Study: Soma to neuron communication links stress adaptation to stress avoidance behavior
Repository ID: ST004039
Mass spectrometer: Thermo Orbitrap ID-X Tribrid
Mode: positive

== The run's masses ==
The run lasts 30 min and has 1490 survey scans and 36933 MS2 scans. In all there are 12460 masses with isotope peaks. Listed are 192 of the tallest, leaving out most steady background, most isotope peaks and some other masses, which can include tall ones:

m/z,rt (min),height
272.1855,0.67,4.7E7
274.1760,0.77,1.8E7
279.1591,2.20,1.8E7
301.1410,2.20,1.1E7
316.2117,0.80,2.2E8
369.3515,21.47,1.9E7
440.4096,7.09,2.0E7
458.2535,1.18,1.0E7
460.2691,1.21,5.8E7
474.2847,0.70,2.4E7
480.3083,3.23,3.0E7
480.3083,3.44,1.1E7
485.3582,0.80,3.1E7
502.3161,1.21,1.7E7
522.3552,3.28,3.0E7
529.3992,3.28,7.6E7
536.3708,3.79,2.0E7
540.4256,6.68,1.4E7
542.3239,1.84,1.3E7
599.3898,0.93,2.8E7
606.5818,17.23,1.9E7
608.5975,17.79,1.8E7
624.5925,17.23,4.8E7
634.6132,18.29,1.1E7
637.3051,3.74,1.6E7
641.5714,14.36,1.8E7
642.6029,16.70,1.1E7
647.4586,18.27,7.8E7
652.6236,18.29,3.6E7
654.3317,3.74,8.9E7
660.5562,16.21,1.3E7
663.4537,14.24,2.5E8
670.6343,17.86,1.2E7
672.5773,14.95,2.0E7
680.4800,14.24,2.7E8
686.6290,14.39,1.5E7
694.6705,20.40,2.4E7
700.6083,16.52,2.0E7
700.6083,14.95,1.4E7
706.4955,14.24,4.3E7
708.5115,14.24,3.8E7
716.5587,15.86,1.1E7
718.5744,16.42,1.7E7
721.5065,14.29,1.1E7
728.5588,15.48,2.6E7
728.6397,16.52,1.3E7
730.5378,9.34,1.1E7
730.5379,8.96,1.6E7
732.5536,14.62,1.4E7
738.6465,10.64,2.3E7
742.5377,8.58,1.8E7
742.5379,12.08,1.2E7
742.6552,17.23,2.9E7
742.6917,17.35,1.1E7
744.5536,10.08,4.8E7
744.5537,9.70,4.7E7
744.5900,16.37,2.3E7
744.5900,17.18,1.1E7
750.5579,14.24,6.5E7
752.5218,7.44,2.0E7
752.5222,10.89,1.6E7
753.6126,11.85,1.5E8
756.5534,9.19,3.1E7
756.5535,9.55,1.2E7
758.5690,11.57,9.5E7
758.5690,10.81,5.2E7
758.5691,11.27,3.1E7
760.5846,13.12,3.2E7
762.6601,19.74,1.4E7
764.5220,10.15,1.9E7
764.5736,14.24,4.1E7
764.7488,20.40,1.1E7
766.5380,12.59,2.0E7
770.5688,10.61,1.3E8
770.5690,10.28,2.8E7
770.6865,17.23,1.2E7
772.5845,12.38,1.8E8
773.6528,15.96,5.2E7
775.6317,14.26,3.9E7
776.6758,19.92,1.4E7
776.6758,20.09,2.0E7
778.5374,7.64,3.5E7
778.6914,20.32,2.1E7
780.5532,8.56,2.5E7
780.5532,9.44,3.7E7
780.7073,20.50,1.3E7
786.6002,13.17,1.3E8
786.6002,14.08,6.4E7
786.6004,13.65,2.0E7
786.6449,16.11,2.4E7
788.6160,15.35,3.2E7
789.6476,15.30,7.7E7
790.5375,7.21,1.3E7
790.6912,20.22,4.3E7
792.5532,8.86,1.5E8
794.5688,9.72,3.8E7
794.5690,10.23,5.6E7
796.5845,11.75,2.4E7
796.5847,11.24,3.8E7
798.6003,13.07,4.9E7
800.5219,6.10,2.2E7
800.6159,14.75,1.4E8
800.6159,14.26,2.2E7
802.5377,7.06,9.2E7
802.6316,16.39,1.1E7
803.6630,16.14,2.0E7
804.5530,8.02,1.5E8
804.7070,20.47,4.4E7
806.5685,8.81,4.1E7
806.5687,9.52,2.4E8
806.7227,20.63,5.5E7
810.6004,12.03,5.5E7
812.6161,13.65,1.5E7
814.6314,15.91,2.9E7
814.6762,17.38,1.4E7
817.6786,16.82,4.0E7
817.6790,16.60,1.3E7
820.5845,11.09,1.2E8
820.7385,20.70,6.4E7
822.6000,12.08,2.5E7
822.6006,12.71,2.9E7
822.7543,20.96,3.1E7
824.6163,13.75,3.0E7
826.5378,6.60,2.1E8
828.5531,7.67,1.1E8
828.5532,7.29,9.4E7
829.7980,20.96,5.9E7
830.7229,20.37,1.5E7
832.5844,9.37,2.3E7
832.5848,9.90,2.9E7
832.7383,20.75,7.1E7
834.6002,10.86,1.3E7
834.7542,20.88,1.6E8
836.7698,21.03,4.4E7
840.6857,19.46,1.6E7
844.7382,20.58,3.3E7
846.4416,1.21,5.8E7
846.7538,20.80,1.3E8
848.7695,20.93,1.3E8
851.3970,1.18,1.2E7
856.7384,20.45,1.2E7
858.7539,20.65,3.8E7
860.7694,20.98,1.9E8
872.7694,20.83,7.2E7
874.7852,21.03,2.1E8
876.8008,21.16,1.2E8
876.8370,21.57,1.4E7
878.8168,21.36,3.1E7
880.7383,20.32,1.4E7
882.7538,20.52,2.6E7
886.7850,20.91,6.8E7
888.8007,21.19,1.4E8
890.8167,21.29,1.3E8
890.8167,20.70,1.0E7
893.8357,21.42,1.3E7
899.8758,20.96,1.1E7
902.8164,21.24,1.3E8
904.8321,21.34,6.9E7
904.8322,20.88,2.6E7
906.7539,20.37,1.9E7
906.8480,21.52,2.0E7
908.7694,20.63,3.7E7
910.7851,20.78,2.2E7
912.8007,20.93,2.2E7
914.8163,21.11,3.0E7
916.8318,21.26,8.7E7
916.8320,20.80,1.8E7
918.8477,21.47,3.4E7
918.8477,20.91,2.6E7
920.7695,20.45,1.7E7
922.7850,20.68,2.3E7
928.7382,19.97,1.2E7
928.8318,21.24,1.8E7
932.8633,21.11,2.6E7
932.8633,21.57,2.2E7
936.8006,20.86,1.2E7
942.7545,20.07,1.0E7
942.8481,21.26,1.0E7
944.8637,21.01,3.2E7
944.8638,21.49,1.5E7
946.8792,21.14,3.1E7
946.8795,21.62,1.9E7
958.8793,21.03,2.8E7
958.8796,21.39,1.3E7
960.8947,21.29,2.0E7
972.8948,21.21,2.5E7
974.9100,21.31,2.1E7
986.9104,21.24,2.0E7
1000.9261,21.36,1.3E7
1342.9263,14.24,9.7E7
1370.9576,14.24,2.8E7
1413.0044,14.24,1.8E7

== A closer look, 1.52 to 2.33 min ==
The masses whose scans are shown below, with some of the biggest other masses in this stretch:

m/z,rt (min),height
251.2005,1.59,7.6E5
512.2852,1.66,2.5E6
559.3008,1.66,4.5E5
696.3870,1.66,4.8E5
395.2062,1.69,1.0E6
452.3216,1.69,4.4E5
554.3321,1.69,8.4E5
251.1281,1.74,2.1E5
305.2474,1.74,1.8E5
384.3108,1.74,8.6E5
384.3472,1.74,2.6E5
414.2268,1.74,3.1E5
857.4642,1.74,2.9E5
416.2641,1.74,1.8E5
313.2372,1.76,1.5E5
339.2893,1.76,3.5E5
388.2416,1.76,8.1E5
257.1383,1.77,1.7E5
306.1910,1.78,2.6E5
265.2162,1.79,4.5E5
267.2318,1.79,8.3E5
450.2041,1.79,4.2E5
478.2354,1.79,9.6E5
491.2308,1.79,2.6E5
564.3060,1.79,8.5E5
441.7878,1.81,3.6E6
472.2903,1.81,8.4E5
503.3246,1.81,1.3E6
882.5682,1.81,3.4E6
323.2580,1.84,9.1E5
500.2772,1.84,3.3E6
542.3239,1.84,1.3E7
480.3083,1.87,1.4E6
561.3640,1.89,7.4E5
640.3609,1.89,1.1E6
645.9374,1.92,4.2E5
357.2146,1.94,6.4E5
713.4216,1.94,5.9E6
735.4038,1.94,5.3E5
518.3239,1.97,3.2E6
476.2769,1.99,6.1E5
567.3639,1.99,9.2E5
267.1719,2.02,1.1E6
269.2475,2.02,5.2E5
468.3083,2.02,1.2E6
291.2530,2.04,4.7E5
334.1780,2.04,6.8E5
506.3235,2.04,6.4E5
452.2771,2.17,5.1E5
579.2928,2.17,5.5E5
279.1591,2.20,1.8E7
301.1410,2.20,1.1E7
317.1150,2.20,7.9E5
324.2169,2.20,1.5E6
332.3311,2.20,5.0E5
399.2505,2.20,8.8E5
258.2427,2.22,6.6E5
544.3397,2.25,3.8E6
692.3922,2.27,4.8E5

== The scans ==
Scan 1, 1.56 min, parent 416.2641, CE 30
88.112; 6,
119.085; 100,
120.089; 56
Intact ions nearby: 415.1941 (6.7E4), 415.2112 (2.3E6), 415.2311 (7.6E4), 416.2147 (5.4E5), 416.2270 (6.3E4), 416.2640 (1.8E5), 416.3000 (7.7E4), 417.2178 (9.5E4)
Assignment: Small ions: 119.085 C9H11+, 88.112 C5H14N+. The spectrum may be mixed.

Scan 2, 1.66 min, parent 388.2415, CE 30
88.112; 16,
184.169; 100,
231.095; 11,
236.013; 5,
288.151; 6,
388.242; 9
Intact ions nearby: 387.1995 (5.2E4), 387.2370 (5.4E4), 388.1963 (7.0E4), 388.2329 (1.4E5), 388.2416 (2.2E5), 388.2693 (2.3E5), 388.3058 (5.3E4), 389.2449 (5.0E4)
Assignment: Formula candidates: C22H34N3OS+ 0.77. The first would be C22H33N3OS as [M+H]+. Assuming C22H34N3OS+: assigned ions: 288.151 C16H22N3S+, 231.095 C13H15N2S+, 184.169 C11H22NO+, 88.112 C5H14N+. The spectrum may be mixed.

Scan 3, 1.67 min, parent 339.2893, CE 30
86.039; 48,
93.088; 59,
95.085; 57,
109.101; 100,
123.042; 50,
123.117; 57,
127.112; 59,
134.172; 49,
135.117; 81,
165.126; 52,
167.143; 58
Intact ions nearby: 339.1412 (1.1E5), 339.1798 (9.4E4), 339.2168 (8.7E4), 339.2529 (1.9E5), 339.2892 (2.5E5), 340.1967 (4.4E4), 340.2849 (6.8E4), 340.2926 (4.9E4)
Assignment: Best ion formula, uncertain: C21H39O3+. The spectrum may be mixed.
Peak formulas, by exact mass:
167.143: C11H19O+
165.126: C11H17O+
135.117: C10H15+
127.112: C8H15O+
123.117: C9H15+
109.101: C8H13+
95.085: C7H11+

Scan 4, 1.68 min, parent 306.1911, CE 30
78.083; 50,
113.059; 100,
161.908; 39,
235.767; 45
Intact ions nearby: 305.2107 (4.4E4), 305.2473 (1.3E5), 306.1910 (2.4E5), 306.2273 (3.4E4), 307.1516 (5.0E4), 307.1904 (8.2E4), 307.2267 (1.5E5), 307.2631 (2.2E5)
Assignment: Best ion formula, uncertain: C14H28NO6+. A better scan would help confirm this. Much of the strong signal is not assigned to this ion.

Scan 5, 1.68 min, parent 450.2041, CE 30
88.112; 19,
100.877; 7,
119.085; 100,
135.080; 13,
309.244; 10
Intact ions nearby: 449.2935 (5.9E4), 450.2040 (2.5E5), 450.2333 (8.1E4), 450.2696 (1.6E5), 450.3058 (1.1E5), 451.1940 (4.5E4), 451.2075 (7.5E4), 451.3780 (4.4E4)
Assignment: Small ions: 135.080 C9H11O+, 119.085 C9H11+, 88.112 C5H14N+. Formula candidates: C23H33NO6P+ 0.40; C24H33ClNO5+ 0.12. The spectrum may be mixed.

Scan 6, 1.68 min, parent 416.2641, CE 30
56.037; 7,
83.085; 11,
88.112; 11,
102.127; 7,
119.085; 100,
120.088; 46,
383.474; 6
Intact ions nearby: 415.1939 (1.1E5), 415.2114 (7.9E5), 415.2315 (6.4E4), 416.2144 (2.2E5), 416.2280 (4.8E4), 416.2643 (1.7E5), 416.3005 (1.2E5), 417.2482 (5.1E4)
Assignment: Small ions: 119.085 C9H11+, 102.127 C6H16N+, 88.112 C5H14N+, 83.085 C6H11+. The spectrum may be mixed.

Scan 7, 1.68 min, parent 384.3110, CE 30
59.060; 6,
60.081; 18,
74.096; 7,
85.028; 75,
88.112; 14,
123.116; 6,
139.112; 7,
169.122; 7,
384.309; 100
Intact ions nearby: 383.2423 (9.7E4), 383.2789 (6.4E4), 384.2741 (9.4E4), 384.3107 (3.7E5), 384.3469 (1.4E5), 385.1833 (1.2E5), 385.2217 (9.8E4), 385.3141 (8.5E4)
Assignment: Composition C22H42NO4+; not identified further. Class: Fatty Acyls.
Peak formulas, by exact mass:
384.309: precursor
169.122: C10H17O2+
139.112: C9H15O+
123.116: C9H15+
88.112: C5H14N+
85.028: C4H5O2+
74.096: C4H12N+
60.081: C3H10N+

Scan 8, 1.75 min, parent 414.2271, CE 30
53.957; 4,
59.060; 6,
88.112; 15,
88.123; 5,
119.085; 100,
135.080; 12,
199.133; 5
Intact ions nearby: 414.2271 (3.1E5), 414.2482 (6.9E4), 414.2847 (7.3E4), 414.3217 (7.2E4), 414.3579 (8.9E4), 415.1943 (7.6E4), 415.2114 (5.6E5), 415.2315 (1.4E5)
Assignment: Composition C24H32NO5+; not identified further. A better scan would help confirm this. The spectrum may be mixed.
Peak formulas, by exact mass:
199.133: C11H19O3+
135.080: C9H11O+
119.085: C9H11+

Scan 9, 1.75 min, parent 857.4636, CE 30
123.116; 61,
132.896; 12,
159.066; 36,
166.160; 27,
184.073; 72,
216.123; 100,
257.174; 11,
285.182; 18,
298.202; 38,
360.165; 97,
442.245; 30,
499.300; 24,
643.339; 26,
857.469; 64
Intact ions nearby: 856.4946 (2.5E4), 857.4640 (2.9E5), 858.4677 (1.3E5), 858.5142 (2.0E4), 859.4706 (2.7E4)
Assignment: Small ions: 159.066 C8H7N4+, 123.116 C9H15+.

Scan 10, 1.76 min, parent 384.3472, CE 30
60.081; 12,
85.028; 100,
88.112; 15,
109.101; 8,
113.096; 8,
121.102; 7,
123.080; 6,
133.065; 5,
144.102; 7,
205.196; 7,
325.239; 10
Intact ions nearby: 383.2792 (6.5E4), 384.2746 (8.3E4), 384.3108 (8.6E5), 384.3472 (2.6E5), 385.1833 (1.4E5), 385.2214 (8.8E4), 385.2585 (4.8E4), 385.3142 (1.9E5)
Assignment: Best ion formula, uncertain: C23H46NO3+. The spectrum may be mixed.
Peak formulas, by exact mass:
144.102: C7H14NO2+
133.065: C9H9O+
123.080: C8H11O+
121.102: C9H13+
113.096: C7H13O+
109.101: C8H13+
88.112: C5H14N+
85.028: C4H5O2+
60.081: C3H10N+

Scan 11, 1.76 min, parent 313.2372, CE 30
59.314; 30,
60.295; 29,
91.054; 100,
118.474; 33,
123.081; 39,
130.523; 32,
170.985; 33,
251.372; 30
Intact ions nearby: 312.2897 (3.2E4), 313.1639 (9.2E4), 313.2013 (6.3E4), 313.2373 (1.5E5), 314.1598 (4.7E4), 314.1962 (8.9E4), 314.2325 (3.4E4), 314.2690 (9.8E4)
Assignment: Best ion formula, uncertain: C18H33O4+. Much of the strong signal is not assigned to this ion. The spectrum may be mixed.

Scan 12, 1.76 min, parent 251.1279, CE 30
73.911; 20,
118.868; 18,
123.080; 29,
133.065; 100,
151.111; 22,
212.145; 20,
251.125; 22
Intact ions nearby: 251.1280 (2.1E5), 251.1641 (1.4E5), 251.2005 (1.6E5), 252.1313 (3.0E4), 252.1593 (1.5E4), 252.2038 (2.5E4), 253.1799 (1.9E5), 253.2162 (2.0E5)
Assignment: Best ion formula, uncertain: C14H19O4+. The spectrum may be mixed.
Peak formulas, by exact mass:
251.125: precursor
151.111: C10H15O+
133.065: C9H9O+
123.080: C8H11O+

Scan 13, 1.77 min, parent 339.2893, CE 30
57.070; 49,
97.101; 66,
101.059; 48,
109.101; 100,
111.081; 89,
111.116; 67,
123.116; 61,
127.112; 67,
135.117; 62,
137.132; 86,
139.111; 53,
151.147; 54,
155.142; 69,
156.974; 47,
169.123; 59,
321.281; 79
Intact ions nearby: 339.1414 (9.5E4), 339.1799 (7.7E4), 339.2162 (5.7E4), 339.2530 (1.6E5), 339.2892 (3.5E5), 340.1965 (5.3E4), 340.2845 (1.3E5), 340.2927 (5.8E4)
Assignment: Composition C21H39O3+; not identified further. Class: Prenol lipids. May be an in-source fragment.
Peak formulas, by exact mass:
169.123: C10H17O2+
155.142: C10H19O+
139.111: C9H15O+
137.132: C10H17+
135.117: C10H15+
127.112: C8H15O+
123.116: C9H15+
111.116: C8H15+
111.081: C7H11O+
109.101: C8H13+
101.059: C5H9O2+
97.101: C7H13+
57.070: C4H9+

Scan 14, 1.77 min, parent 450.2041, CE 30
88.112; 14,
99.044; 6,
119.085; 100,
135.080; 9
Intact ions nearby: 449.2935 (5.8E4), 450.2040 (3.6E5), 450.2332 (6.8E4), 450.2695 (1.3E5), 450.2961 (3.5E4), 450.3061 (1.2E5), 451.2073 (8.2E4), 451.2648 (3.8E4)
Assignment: Formula candidates: C23H33NO6P+ 0.67; C24H33ClNO5+ 0.22. Assuming C23H33NO6P+: assigned product ions: 135.080 C9H11O+, 119.085 C9H11+, 99.044 C5H7O2+, 88.112 C5H14N+. The spectrum may be mixed.

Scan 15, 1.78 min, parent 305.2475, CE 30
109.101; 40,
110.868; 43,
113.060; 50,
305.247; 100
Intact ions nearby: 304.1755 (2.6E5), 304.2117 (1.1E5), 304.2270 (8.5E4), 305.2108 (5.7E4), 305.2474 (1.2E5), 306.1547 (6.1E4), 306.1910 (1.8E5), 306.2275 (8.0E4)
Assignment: Composition C20H33O2+; not identified further.
Chance of each structure for C20H32O2 [M+H]+:
CC(C)=CCCC(C)=CCOC(=O)C1C(C=C(C)C)C1(C)C (0.18)
other (0.82)
Peak formulas, by exact mass:
305.247: precursor
113.060: C6H9O2+
109.101: C8H13+

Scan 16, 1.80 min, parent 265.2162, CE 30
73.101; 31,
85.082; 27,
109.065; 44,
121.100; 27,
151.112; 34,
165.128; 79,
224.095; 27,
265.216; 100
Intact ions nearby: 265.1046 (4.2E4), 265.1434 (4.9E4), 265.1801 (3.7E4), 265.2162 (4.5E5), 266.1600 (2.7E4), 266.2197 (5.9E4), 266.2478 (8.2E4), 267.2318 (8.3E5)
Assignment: Composition C17H29O2+; not identified further.
Peak formulas, by exact mass:
265.216: precursor
165.128: C11H17O+
151.112: C10H15O+
121.100: C9H13+
109.065: C7H9O+
73.101: C5H13+

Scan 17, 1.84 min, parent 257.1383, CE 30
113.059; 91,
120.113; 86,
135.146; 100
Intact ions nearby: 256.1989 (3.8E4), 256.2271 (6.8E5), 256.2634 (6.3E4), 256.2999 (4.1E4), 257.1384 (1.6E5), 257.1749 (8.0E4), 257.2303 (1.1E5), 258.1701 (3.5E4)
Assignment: Composition C13H21O5+; not identified further. Another ion of the same compound would help confirm this. The spectrum may be mixed.

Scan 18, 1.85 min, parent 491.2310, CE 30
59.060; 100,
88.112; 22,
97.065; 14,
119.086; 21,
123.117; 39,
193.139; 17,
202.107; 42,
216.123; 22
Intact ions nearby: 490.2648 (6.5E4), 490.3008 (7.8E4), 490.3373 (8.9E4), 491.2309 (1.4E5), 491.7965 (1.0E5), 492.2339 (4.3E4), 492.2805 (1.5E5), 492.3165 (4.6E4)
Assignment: Small ions: 123.117 C9H15+, 119.086 C9H11+, 97.065 C6H9O+, 88.112 C5H14N+, 59.060 C2H7N2+. Formula candidates: C26H36ClN2O5+ 0.14. The spectrum may be mixed.

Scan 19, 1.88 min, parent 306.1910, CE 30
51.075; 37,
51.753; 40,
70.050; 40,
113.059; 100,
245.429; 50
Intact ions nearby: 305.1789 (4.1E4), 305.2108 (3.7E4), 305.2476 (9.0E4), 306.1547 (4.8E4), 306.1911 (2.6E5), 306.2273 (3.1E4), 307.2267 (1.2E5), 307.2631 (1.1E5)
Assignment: Best ion formula, uncertain: C14H28NO6+.

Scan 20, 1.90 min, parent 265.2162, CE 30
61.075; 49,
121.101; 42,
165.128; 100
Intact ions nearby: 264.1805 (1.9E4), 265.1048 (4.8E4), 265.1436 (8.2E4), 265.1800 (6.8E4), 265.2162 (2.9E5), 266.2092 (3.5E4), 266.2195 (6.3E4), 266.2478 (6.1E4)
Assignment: Best ion formula, uncertain: C17H29O2+. A better scan would help confirm this.

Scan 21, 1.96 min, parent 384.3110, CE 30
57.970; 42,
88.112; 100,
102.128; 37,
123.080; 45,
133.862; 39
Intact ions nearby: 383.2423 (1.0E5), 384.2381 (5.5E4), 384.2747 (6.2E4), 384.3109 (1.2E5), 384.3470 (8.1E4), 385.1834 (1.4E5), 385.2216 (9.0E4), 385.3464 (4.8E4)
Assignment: Composition C22H42NO4+; not identified further. A better scan would help confirm this. The spectrum may be mixed.
Peak formulas, by exact mass:
123.080: C8H11O+
102.128: C6H16N+
88.112: C5H14N+

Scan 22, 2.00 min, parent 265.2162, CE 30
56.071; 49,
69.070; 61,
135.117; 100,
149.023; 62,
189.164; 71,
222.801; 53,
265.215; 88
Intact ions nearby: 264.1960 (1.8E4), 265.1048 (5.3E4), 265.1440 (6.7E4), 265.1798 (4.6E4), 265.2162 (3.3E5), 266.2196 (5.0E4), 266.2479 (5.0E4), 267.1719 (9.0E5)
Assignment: [M+H]+ of C17H28O2; best candidate, uncertain: CC1C(C)(C)C2=C(C3OC(C)(C)OC3CC2)C1(C)C.
Chance of each structure for C17H28O2 [M+H]+:
CC1C(C)(C)C2=C(C3OC(C)(C)OC3CC2)C1(C)C (0.53)
other (0.47)
Peak formulas, by exact mass:
265.215: precursor
189.164: C14H21+
135.117: C10H15+
69.070: C5H9+

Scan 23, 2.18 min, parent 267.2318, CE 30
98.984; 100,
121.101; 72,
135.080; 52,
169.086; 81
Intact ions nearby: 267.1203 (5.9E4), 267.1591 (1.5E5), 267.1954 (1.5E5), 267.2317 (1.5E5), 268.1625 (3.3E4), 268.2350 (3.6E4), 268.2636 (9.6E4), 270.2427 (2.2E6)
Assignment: Best ion formula, uncertain: C17H31O2+. A better scan would help confirm this. The spectrum may be mixed.

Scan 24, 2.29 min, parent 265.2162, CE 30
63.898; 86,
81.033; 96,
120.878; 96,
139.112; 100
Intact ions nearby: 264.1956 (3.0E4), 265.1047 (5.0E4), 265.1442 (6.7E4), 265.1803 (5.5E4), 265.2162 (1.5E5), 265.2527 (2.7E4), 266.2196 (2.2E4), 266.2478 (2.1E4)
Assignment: Composition C17H29O2+; not identified further. Another ion of the same compound would help confirm this.
Peak formulas, by exact mass:
139.112: C9H15O+
81.033: C5H5O+

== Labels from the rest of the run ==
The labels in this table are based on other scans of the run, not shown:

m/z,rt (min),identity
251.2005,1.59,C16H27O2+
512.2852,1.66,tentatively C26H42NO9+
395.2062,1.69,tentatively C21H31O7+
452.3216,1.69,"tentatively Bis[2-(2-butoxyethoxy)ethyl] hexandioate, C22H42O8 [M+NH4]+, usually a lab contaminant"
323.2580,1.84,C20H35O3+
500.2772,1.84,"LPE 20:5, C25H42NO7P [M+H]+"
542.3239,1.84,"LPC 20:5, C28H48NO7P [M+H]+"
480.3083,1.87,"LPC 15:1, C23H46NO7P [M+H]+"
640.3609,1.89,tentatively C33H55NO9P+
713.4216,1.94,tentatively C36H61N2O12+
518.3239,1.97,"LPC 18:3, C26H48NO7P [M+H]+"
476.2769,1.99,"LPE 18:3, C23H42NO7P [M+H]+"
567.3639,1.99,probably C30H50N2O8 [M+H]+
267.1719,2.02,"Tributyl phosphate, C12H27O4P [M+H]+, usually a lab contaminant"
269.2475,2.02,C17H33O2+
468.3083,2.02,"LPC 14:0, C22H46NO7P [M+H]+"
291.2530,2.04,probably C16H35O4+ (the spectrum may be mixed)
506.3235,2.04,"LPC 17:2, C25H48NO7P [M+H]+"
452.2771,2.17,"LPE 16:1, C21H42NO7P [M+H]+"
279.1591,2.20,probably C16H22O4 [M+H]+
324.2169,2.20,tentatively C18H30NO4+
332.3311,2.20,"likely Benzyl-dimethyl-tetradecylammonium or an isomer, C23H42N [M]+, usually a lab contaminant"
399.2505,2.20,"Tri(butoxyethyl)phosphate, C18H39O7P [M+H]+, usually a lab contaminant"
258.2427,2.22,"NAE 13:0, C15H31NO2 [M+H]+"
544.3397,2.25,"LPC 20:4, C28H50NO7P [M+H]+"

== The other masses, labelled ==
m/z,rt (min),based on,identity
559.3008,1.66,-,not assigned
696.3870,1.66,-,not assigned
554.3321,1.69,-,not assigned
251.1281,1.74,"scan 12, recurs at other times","tentatively C14H19O4+ (the spectrum may be mixed) (perhaps background, or a peak's tail)"
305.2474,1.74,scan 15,C20H33O2+
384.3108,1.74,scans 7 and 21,C22H42NO4+
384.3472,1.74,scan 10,tentatively C23H46NO3+ (the spectrum may be mixed)
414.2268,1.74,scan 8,probably C24H32NO5+ (the spectrum may be mixed)
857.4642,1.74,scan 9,not assigned
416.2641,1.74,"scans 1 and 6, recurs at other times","not assigned (perhaps background, or a peak's tail)"
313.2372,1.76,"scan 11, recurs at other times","tentatively C18H33O4+ (the spectrum may be mixed) (perhaps background, or a peak's tail)"
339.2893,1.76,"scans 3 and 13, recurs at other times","tentatively C21H39O3+ (the spectrum may be mixed) (perhaps background, or a peak's tail)"
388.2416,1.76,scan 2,not assigned
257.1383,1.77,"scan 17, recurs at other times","probably C13H21O5+ (the spectrum may be mixed) (perhaps background, or a peak's tail)"
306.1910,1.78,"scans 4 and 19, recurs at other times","tentatively C14H28NO6+ (the spectrum may be mixed) (perhaps background, or a peak's tail)"
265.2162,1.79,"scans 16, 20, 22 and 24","tentatively CC1C(C)(C)C2=C(C3OC(C)(C)OC3CC2)C1(C)C, C17H28O2 [M+H]+"
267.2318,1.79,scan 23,tentatively C17H31O2+ (the spectrum may be mixed)
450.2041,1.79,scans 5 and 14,not assigned
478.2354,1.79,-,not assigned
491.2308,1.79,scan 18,not assigned
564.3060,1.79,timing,probably [M+Na]+ of the molecule that gives 542.3239 (LPC 20:5)
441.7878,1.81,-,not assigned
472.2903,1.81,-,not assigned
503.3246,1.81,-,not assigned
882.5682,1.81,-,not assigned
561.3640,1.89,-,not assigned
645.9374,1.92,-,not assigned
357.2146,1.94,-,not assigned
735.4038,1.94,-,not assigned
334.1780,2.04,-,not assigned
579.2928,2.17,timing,probably [2M+Na]+ of the molecule that gives 279.1591 (C16H22O4)
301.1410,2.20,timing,probably [M+Na]+ of the molecule that gives 279.1591 (C16H22O4)
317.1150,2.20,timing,probably [M+K]+ of the molecule that gives 279.1591 (C16H22O4)
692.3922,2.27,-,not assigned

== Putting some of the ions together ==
- At 1.84 min, 2 masses probably come from one molecule, LPC 20:5 (C28H48NO7P): 542.3239 [M+H]+ and 564.3060 [M+Na]+.
- At 2.20 min, 4 masses probably come from one molecule, C16H22O4: 279.1591 [M+H]+, 301.1410 [M+Na]+, 317.1150 [M+K]+ and 579.2928 [2M+Na]+.